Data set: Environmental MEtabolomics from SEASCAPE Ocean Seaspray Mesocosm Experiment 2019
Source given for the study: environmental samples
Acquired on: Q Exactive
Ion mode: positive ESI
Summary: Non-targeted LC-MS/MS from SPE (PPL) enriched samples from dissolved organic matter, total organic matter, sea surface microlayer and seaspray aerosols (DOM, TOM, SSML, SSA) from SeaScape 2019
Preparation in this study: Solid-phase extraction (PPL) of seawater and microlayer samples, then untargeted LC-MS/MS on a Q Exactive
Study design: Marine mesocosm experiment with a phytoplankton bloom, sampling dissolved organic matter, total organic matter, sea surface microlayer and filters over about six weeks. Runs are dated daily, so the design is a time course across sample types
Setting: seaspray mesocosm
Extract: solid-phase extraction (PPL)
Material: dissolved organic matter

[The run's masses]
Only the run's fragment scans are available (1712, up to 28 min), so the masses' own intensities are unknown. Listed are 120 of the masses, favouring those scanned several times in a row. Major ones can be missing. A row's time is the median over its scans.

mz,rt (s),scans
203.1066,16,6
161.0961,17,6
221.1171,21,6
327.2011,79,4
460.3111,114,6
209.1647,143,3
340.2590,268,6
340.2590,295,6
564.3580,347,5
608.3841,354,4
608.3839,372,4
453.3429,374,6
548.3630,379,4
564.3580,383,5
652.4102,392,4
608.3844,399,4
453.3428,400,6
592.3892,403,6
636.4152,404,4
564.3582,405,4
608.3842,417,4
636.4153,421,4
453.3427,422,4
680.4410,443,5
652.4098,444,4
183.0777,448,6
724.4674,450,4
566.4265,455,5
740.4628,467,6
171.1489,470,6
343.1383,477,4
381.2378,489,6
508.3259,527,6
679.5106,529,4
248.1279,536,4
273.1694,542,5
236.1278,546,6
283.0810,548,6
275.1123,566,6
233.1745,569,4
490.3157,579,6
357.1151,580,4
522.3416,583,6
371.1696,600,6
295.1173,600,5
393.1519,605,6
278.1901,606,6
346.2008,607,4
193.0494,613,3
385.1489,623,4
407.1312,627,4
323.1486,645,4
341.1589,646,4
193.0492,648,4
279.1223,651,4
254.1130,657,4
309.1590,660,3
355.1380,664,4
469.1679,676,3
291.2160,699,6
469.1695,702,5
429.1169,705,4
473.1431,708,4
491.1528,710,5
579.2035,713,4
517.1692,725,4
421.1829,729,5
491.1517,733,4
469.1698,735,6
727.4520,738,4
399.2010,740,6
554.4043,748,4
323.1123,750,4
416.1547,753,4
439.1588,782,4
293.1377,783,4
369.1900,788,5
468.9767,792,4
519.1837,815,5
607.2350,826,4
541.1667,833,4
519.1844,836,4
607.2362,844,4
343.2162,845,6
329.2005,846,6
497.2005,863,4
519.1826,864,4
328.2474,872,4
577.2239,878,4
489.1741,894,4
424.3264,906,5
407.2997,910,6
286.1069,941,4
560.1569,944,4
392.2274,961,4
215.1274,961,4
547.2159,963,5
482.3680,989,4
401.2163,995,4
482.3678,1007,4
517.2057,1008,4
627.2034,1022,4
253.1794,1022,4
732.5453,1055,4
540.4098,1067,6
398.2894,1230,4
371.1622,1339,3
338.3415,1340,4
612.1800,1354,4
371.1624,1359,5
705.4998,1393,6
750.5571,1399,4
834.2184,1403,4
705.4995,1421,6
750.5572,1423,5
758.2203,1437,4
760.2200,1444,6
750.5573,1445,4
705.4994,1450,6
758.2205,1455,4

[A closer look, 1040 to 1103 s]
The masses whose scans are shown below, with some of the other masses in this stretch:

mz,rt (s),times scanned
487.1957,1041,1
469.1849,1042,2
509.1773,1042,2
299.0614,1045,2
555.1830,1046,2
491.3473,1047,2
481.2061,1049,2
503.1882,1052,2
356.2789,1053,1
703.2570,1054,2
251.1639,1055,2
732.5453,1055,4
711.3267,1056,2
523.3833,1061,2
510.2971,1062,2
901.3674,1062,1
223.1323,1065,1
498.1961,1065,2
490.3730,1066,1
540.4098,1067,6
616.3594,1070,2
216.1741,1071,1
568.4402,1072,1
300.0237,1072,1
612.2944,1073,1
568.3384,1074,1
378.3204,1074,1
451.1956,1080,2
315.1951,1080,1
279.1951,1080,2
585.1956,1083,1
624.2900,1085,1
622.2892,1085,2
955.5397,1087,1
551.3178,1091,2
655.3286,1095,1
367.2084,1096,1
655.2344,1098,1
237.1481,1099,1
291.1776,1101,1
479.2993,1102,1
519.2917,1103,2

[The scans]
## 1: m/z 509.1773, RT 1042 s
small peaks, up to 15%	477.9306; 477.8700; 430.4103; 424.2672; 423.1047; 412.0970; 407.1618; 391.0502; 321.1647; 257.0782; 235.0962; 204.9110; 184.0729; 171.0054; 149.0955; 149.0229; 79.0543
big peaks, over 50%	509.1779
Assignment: Small ions: 149.0955 C10H13O+, 79.0543 C6H7+.

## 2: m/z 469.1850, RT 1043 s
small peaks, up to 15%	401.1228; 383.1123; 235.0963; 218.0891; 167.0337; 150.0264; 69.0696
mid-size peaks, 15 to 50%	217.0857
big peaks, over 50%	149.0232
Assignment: Ion formula probably C26H29O8+.
Peaks: m/z 69.0696 C5H9+; m/z 149.0232 C8H5O3+; m/z 217.0857 C13H13O3+; m/z 235.0963 C13H15O4+; m/z 383.1123 C21H19O7+ loss of C5H10O; m/z 401.1228 C21H21O8+ loss of C5H8

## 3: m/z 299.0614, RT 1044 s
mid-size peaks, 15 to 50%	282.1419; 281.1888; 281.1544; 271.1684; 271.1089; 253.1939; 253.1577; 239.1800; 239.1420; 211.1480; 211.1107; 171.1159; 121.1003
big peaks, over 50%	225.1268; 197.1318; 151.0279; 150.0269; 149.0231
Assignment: Unknown.

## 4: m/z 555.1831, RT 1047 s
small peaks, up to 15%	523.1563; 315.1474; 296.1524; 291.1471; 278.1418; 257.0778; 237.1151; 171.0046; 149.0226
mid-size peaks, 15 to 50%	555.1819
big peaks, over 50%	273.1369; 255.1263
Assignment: Composition C27H32NaO11+; not identified further. A better scan would help confirm this. Some main peaks are unassigned, so the spectrum may be mixed.

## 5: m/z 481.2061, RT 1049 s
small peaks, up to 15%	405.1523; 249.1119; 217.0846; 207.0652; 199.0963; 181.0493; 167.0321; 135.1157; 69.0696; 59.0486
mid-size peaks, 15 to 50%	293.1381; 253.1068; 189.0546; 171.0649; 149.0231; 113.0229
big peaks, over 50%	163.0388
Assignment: Likely formula C24H32O10 ([M+H]+, ion C24H33O10+).
Peaks: m/z 69.0696 C5H9+; m/z 113.0229 C5H5O3+; m/z 149.0231 C8H5O3+; m/z 163.0388 C9H7O3+; m/z 171.0649 C8H11O4+; m/z 181.0493 C9H9O4+; m/z 189.0546 C11H9O3+; m/z 199.0963 C10H15O4+; m/z 207.0652 C11H11O4+; m/z 249.1119 C14H17O4+; m/z 253.1068 C13H17O5+; m/z 293.1381 C16H21O5+; m/z 405.1523 C21H25O8+ loss of C3H8O2

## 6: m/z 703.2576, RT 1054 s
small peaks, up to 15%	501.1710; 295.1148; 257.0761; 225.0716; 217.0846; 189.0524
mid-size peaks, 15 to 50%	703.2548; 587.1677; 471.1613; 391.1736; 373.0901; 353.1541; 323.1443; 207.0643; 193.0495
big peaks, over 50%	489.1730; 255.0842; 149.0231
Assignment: Likely formula C33H44O15 ([M+Na]+, ion C33H44NaO15+).
Peaks: m/z 149.0231 C8H5O3+; m/z 189.0524 C9H10NaO3+; m/z 193.0495 C10H9O4+; m/z 207.0643 C11H11O4+; m/z 217.0846 C13H13O3+; m/z 255.0842 C10H16NaO6+; m/z 295.1148 C13H20NaO6+; m/z 373.0901 C19H17O8+; m/z 391.1736 C21H27O7+; m/z 471.1613 C23H28NaO9+; m/z 501.1710 C24H30NaO10+; m/z 703.2548 C33H44NaO15+ (precursor)

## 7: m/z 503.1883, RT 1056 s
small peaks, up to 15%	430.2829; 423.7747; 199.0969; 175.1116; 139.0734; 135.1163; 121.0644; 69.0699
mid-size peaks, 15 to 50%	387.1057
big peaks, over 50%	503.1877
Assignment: Comes out with scan 5, and the two masses fit one molecule, C24H32O10, as [M+H]+ there and [M+Na]+ here. That would make the ion C24H32NaO10+.

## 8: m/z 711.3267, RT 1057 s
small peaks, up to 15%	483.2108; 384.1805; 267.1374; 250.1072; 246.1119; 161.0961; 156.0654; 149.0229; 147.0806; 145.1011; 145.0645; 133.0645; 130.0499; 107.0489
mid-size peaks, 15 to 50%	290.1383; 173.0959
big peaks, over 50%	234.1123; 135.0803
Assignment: Ion formula probably C41H47N2O9+.
Peaks: m/z 107.0489 C7H7O+; m/z 130.0499 C5H8NO3+; m/z 135.0803 C9H11O+; m/z 147.0806 C10H11O+; m/z 149.0229 C8H5O3+; m/z 156.0654 C7H10NO3+; m/z 161.0961 C11H13O+; m/z 173.0959 C12H13O+; m/z 234.1123 C13H16NO3+; m/z 246.1119 C14H16NO3+; m/z 250.1072 C13H16NO4+; m/z 290.1383 C16H20NO4+; m/z 384.1805 C22H26NO5+; m/z 483.2108 C26H31N2O7+

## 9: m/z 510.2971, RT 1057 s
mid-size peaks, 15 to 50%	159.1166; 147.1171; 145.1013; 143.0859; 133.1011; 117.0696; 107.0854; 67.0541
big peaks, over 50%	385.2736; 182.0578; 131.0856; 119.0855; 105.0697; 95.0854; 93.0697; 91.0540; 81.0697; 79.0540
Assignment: Likely formula C27H44NO6P ([M+H]+, ion C27H45NO6P+). Class: Glycerophospholipids.
Peaks: m/z 67.0541 C5H7+; m/z 79.0540 C6H7+; m/z 81.0697 C6H9+; m/z 91.0540 C7H7+; m/z 93.0697 C7H9+; m/z 95.0854 C7H11+; m/z 105.0697 C8H9+; m/z 107.0854 C8H11+; m/z 117.0696 C9H9+; m/z 119.0855 C9H11+; m/z 131.0856 C10H11+; m/z 133.1011 C10H13+; m/z 143.0859 C11H11+; m/z 145.1013 C11H13+; m/z 147.1171 C11H15+; m/z 159.1166 C12H15+; m/z 182.0578 C5H13NO4P+; m/z 385.2736 C25H37O3+

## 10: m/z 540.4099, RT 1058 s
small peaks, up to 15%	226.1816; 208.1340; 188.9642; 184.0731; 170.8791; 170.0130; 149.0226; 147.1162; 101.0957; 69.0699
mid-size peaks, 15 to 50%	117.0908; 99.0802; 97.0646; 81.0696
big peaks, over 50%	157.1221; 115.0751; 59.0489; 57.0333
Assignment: Likely formula C27H54O9 ([M+NH4]+, ion C27H58NO9+). Class: Organooxygen compounds.
Peaks: m/z 57.0333 C3H5O+; m/z 59.0489 C3H7O+; m/z 81.0696 C6H9+; m/z 97.0646 C6H9O+; m/z 99.0802 C6H11O+; m/z 101.0957 C6H13O+; m/z 115.0751 C6H11O2+; m/z 117.0908 C6H13O2+; m/z 147.1162 C11H15+; m/z 149.0226 C8H5O3+; m/z 157.1221 C9H17O2+
Possible structures for C27H54O9 [M+NH4]+ (probability): C=CCOCC(C)OCC(C)OCC(C)OCC(C)OCC(C)OCC(C)OCC(C)OCC(C)O (in silico) (0.19); C=CCOC(C)COC(C)COC(C)COC(C)COC(C)COC(C)COC(C)COC(C)CO (in silico) (0.03); not listed (0.78)

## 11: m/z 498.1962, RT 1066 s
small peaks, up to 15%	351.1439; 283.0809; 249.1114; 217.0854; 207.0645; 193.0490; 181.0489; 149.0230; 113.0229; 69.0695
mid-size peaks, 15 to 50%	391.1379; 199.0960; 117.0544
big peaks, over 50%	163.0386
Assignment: Likely formula C23H28O11 ([M+NH4]+, ion C23H32NO11+).
Peaks: m/z 69.0695 C5H9+; m/z 113.0229 C5H5O3+; m/z 117.0544 C5H9O3+; m/z 149.0230 C8H5O3+; m/z 163.0386 C9H7O3+; m/z 181.0489 C9H9O4+; m/z 193.0490 C10H9O4+; m/z 199.0960 C10H15O4+; m/z 207.0645 C11H11O4+; m/z 217.0854 C13H13O3+; m/z 249.1114 C14H17O4+; m/z 283.0809 C13H15O7+; m/z 391.1379 C20H23O8+

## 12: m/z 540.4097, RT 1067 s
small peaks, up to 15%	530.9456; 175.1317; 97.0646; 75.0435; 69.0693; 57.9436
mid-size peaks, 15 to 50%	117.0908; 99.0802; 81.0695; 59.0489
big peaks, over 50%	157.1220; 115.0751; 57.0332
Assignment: Likely formula C27H54O9 ([M+NH4]+, ion C27H58NO9+). Class: Organooxygen compounds.
Peaks: m/z 57.0332 C3H5O+; m/z 59.0489 C3H7O+; m/z 69.0693 C5H9+; m/z 75.0435 C3H7O2+; m/z 81.0695 C6H9+; m/z 97.0646 C6H9O+; m/z 99.0802 C6H11O+; m/z 115.0751 C6H11O2+; m/z 117.0908 C6H13O2+; m/z 157.1220 C9H17O2+
Possible structures for C27H54O9 [M+NH4]+ (probability): C=CCOCC(C)OCC(C)OCC(C)OCC(C)OCC(C)OCC(C)OCC(C)OCC(C)O (in silico) (0.19); C=CCOC(C)COC(C)COC(C)COC(C)COC(C)COC(C)COC(C)COC(C)CO (in silico) (0.03); not listed (0.78)

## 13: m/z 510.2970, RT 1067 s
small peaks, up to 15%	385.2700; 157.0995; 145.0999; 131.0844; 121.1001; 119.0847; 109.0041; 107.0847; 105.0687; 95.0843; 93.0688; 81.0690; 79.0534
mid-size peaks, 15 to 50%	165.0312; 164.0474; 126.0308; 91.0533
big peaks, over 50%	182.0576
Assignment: Likely formula C27H44NO6P ([M+H]+, ion C27H45NO6P+). A better scan would help confirm this.
Peaks: m/z 79.0534 C6H7+; m/z 81.0690 C6H9+; m/z 91.0533 C7H7+; m/z 93.0688 C7H9+; m/z 105.0687 C8H9+; m/z 107.0847 C8H11+; m/z 109.0041 C2H6O3P+; m/z 119.0847 C9H11+; m/z 121.1001 C9H13+; m/z 126.0308 C2H9NO3P+; m/z 131.0844 C10H11+; m/z 145.0999 C11H13+; m/z 164.0474 C5H11NO3P+; m/z 165.0312 C5H10O4P+; m/z 182.0576 C5H13NO4P+

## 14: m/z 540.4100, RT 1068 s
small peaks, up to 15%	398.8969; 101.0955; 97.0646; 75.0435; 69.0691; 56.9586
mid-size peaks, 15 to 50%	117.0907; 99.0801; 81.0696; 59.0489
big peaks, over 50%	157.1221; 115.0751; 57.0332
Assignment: Likely formula C27H54O9 ([M+NH4]+, ion C27H58NO9+). Class: Organooxygen compounds.
Peaks: m/z 57.0332 C3H5O+; m/z 59.0489 C3H7O+; m/z 69.0691 C5H9+; m/z 75.0435 C3H7O2+; m/z 81.0696 C6H9+; m/z 97.0646 C6H9O+; m/z 99.0801 C6H11O+; m/z 115.0751 C6H11O2+; m/z 117.0907 C6H13O2+; m/z 157.1221 C9H17O2+
Possible structures for C27H54O9 [M+NH4]+ (probability): C=CCOCC(C)OCC(C)OCC(C)OCC(C)OCC(C)OCC(C)OCC(C)OCC(C)O (in silico) (0.19); C=CCOC(C)COC(C)COC(C)COC(C)COC(C)COC(C)COC(C)COC(C)CO (in silico) (0.03); not listed (0.78)

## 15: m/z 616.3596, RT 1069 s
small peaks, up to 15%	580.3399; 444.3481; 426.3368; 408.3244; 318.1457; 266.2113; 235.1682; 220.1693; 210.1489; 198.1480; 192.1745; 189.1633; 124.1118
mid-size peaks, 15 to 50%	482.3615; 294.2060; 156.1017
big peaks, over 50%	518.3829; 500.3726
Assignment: Precursor loses H3PO4 to 518.3829. Small ions: 156.1017 C8H14NO2+. Ranked ion formulas (unconfirmed): C33H55KNO7+ 0.18.

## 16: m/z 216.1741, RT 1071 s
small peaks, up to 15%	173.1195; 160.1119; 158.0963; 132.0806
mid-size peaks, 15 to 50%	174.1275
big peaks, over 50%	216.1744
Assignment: Composition C15H22N+; not identified further.
Peaks: m/z 132.0806 C9H10N+ loss of C6H12; m/z 158.0963 C11H12N+ loss of C4H10; m/z 174.1275 C12H16N+ loss of C3H6; m/z 216.1744 C15H22N+ (precursor)

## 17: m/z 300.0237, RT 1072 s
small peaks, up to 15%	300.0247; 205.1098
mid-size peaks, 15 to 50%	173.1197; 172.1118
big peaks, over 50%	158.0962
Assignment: Unassigned.

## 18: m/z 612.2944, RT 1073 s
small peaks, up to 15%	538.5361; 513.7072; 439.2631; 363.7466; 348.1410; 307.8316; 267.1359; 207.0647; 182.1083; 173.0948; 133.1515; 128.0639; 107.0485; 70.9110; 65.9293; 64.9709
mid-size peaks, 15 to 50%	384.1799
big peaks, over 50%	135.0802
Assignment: Ion formula probably C37H42NO7+. A better scan would help confirm this.
Peaks: m/z 107.0485 C7H7O+; m/z 135.0802 C9H11O+; m/z 173.0948 C12H13O+; m/z 207.0647 C11H11O4+; m/z 384.1799 C22H26NO5+; m/z 439.2631 C31H35O2+

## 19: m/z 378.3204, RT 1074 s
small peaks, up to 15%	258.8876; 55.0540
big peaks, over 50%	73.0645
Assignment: Ion formula probably C20H44NO5+.
Peaks: m/z 55.0540 C4H7+; m/z 73.0645 C4H9O+
Possible structures for C20H40O5 [M+NH4]+ (probability): 1,6,11,16,21-pentaoxacyclopentacosane, C1CCOCCCCOCCCCOCCCCOCCCCOC1 (0.48); not listed (0.52)

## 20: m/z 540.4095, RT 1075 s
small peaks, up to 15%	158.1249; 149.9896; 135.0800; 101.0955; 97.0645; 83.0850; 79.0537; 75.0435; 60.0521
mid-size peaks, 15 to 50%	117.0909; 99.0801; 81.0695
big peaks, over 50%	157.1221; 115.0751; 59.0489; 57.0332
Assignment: Likely formula C27H54O9 ([M+NH4]+, ion C27H58NO9+). Class: Organooxygen compounds.
Peaks: m/z 57.0332 C3H5O+; m/z 59.0489 C3H7O+; m/z 75.0435 C3H7O2+; m/z 79.0537 C6H7+; m/z 81.0695 C6H9+; m/z 83.0850 C6H11+; m/z 97.0645 C6H9O+; m/z 99.0801 C6H11O+; m/z 101.0955 C6H13O+; m/z 115.0751 C6H11O2+; m/z 117.0909 C6H13O2+; m/z 157.1221 C9H17O2+
Possible structures for C27H54O9 [M+NH4]+ (probability): C=CCOCC(C)OCC(C)OCC(C)OCC(C)OCC(C)OCC(C)OCC(C)OCC(C)O (in silico) (0.19); C=CCOC(C)COC(C)COC(C)COC(C)COC(C)COC(C)COC(C)COC(C)CO (in silico) (0.03); not listed (0.78)

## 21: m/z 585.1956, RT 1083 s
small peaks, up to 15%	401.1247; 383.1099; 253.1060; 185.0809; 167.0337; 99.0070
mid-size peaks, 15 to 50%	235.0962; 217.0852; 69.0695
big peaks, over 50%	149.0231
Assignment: Likely formula C30H32O12 ([M+H]+, ion C30H33O12+). Class: Carboxylic acids and derivatives.
Peaks: m/z 69.0695 C5H9+; m/z 99.0070 C4H3O3+; m/z 149.0231 C8H5O3+; m/z 167.0337 C8H7O4+; m/z 185.0809 C9H13O4+; m/z 217.0852 C13H13O3+; m/z 235.0962 C13H15O4+; m/z 253.1060 C13H17O5+

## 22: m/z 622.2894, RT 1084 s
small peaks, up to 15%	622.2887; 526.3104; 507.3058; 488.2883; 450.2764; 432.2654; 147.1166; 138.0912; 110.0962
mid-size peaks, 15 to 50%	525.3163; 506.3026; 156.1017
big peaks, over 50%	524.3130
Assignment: Precursor loses H3PO4 to 524.3130. Small ions: 156.1017 C8H14NO2+.

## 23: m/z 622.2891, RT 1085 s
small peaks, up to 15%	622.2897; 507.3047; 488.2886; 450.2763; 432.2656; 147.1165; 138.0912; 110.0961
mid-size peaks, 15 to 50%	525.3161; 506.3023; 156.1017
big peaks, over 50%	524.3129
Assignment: Precursor loses H3PO4 to 524.3129. Small ions: 156.1017 C8H14NO2+.

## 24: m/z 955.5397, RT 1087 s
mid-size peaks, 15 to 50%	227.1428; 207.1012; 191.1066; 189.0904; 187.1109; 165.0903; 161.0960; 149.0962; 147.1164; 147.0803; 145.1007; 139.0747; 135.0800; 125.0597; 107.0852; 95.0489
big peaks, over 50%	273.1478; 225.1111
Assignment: Small ions: 147.1164 C11H15+, 145.1007 C11H13+, 135.0800 C9H11O+, 125.0597 C7H9O2+, 107.0852 C8H11+, 95.0489 C6H7O+.

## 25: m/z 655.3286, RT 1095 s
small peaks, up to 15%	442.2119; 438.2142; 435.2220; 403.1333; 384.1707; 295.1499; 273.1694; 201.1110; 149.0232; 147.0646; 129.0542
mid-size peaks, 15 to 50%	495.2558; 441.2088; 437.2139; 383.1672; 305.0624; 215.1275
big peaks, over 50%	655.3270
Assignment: Likely formula C31H52O13 ([M+Na]+, ion C31H52NaO13+).
Peaks: m/z 129.0542 C6H9O3+; m/z 147.0646 C6H11O4+; m/z 149.0232 C8H5O3+; m/z 201.1110 C10H17O4+; m/z 215.1275 C11H19O4+; m/z 273.1694 C14H25O5+; m/z 295.1499 C14H24NaO5+; m/z 305.0624 C13H14NaO7+; m/z 383.1672 C17H28NaO8+; m/z 435.2220 C20H35O10+; m/z 437.2139 C21H34NaO8+; m/z 441.2088 C20H34NaO9+; m/z 495.2558 C24H40NaO9+; m/z 655.3270 C31H52NaO13+ (precursor)

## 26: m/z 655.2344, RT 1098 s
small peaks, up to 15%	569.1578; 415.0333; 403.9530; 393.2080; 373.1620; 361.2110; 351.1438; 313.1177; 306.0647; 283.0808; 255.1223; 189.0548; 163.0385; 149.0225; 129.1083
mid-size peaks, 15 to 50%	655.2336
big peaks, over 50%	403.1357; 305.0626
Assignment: Ion formula probably C32H40NaO13+.
Peaks: m/z 149.0225 C8H5O3+; m/z 189.0548 C11H9O3+; m/z 283.0808 C13H15O7+; m/z 305.0626 C13H14NaO7+; m/z 351.1438 C18H23O7+; m/z 373.1620 C19H26NaO6+; m/z 403.1357 C19H24NaO8+; m/z 655.2336 C32H40NaO13+ (precursor)

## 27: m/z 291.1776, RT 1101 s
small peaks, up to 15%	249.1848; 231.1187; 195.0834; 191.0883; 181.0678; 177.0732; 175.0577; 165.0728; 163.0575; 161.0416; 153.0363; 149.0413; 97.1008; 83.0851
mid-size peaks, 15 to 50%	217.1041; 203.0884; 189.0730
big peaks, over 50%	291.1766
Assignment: Ion formula probably C18H27OS+.
Peaks: m/z 83.0851 C6H11+; m/z 97.1008 C7H13+; m/z 149.0413 C9H9S+; m/z 153.0363 C8H9OS+; m/z 161.0416 C10H9S+; m/z 163.0575 C10H11S+; m/z 165.0728 C10H13S+; m/z 175.0577 C11H11S+; m/z 177.0732 C11H13S+; m/z 181.0678 C10H13OS+; m/z 189.0730 C12H13S+; m/z 191.0883 C12H15S+; m/z 195.0834 C11H15OS+ loss of C7H12; m/z 203.0884 C13H15S+ loss of C5H12O; m/z 217.1041 C14H17S+ loss of C4H10O; m/z 231.1187 C15H19S+ loss of C3H8O; m/z 291.1766 C18H27OS+ (precursor)

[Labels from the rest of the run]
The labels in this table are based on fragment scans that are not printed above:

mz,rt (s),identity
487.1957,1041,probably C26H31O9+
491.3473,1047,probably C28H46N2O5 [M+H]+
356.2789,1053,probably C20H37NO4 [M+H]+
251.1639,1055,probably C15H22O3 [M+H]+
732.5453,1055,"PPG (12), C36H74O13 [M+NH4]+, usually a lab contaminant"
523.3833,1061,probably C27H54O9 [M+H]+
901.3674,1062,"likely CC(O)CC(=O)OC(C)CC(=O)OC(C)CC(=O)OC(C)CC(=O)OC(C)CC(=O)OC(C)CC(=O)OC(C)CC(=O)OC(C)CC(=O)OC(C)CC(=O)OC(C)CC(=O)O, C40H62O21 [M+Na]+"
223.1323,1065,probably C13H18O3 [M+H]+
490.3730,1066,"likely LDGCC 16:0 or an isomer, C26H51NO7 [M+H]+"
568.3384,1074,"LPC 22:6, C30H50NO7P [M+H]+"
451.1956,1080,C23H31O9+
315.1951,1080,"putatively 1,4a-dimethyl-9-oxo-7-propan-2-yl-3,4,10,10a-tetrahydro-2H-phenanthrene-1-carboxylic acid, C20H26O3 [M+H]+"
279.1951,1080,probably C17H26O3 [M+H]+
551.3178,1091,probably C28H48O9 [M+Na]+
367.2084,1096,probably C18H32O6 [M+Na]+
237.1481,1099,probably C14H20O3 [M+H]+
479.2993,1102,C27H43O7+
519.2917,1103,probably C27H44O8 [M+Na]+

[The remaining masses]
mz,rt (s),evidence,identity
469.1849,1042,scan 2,tentatively C26H29O8+
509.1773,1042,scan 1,unlabelled
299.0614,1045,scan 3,unlabelled
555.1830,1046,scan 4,probably C27H32NaO11+ (the spectrum may be mixed)
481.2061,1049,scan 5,probably C24H32O10 [M+H]+
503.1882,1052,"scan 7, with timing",probably [M+Na]+ of the molecule that gives 481.2061 (C24H32O10)
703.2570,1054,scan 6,probably C33H44O15 [M+Na]+
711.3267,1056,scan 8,tentatively C41H47N2O9+
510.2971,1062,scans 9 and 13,probably C27H44NO6P [M+H]+
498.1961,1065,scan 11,probably C23H28O11 [M+NH4]+
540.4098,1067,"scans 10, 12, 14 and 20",probably C27H54O9 [M+NH4]+
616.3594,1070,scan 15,unlabelled
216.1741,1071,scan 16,C15H22N+
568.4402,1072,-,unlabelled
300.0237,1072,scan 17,unlabelled
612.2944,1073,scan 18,tentatively C37H42NO7+
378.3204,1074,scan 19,tentatively C20H44NO5+
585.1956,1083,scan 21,probably C30H32O12 [M+H]+
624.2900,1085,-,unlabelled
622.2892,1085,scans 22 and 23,unlabelled
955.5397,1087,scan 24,unlabelled
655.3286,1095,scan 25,probably C31H52O13 [M+Na]+
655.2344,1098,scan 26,tentatively C32H40NaO13+
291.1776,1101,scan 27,tentatively C18H27OS+

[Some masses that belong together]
- At 1049 s, 2 masses probably come from one molecule, C24H32O10: 481.2061 [M+H]+ and 503.1882 [M+Na]+.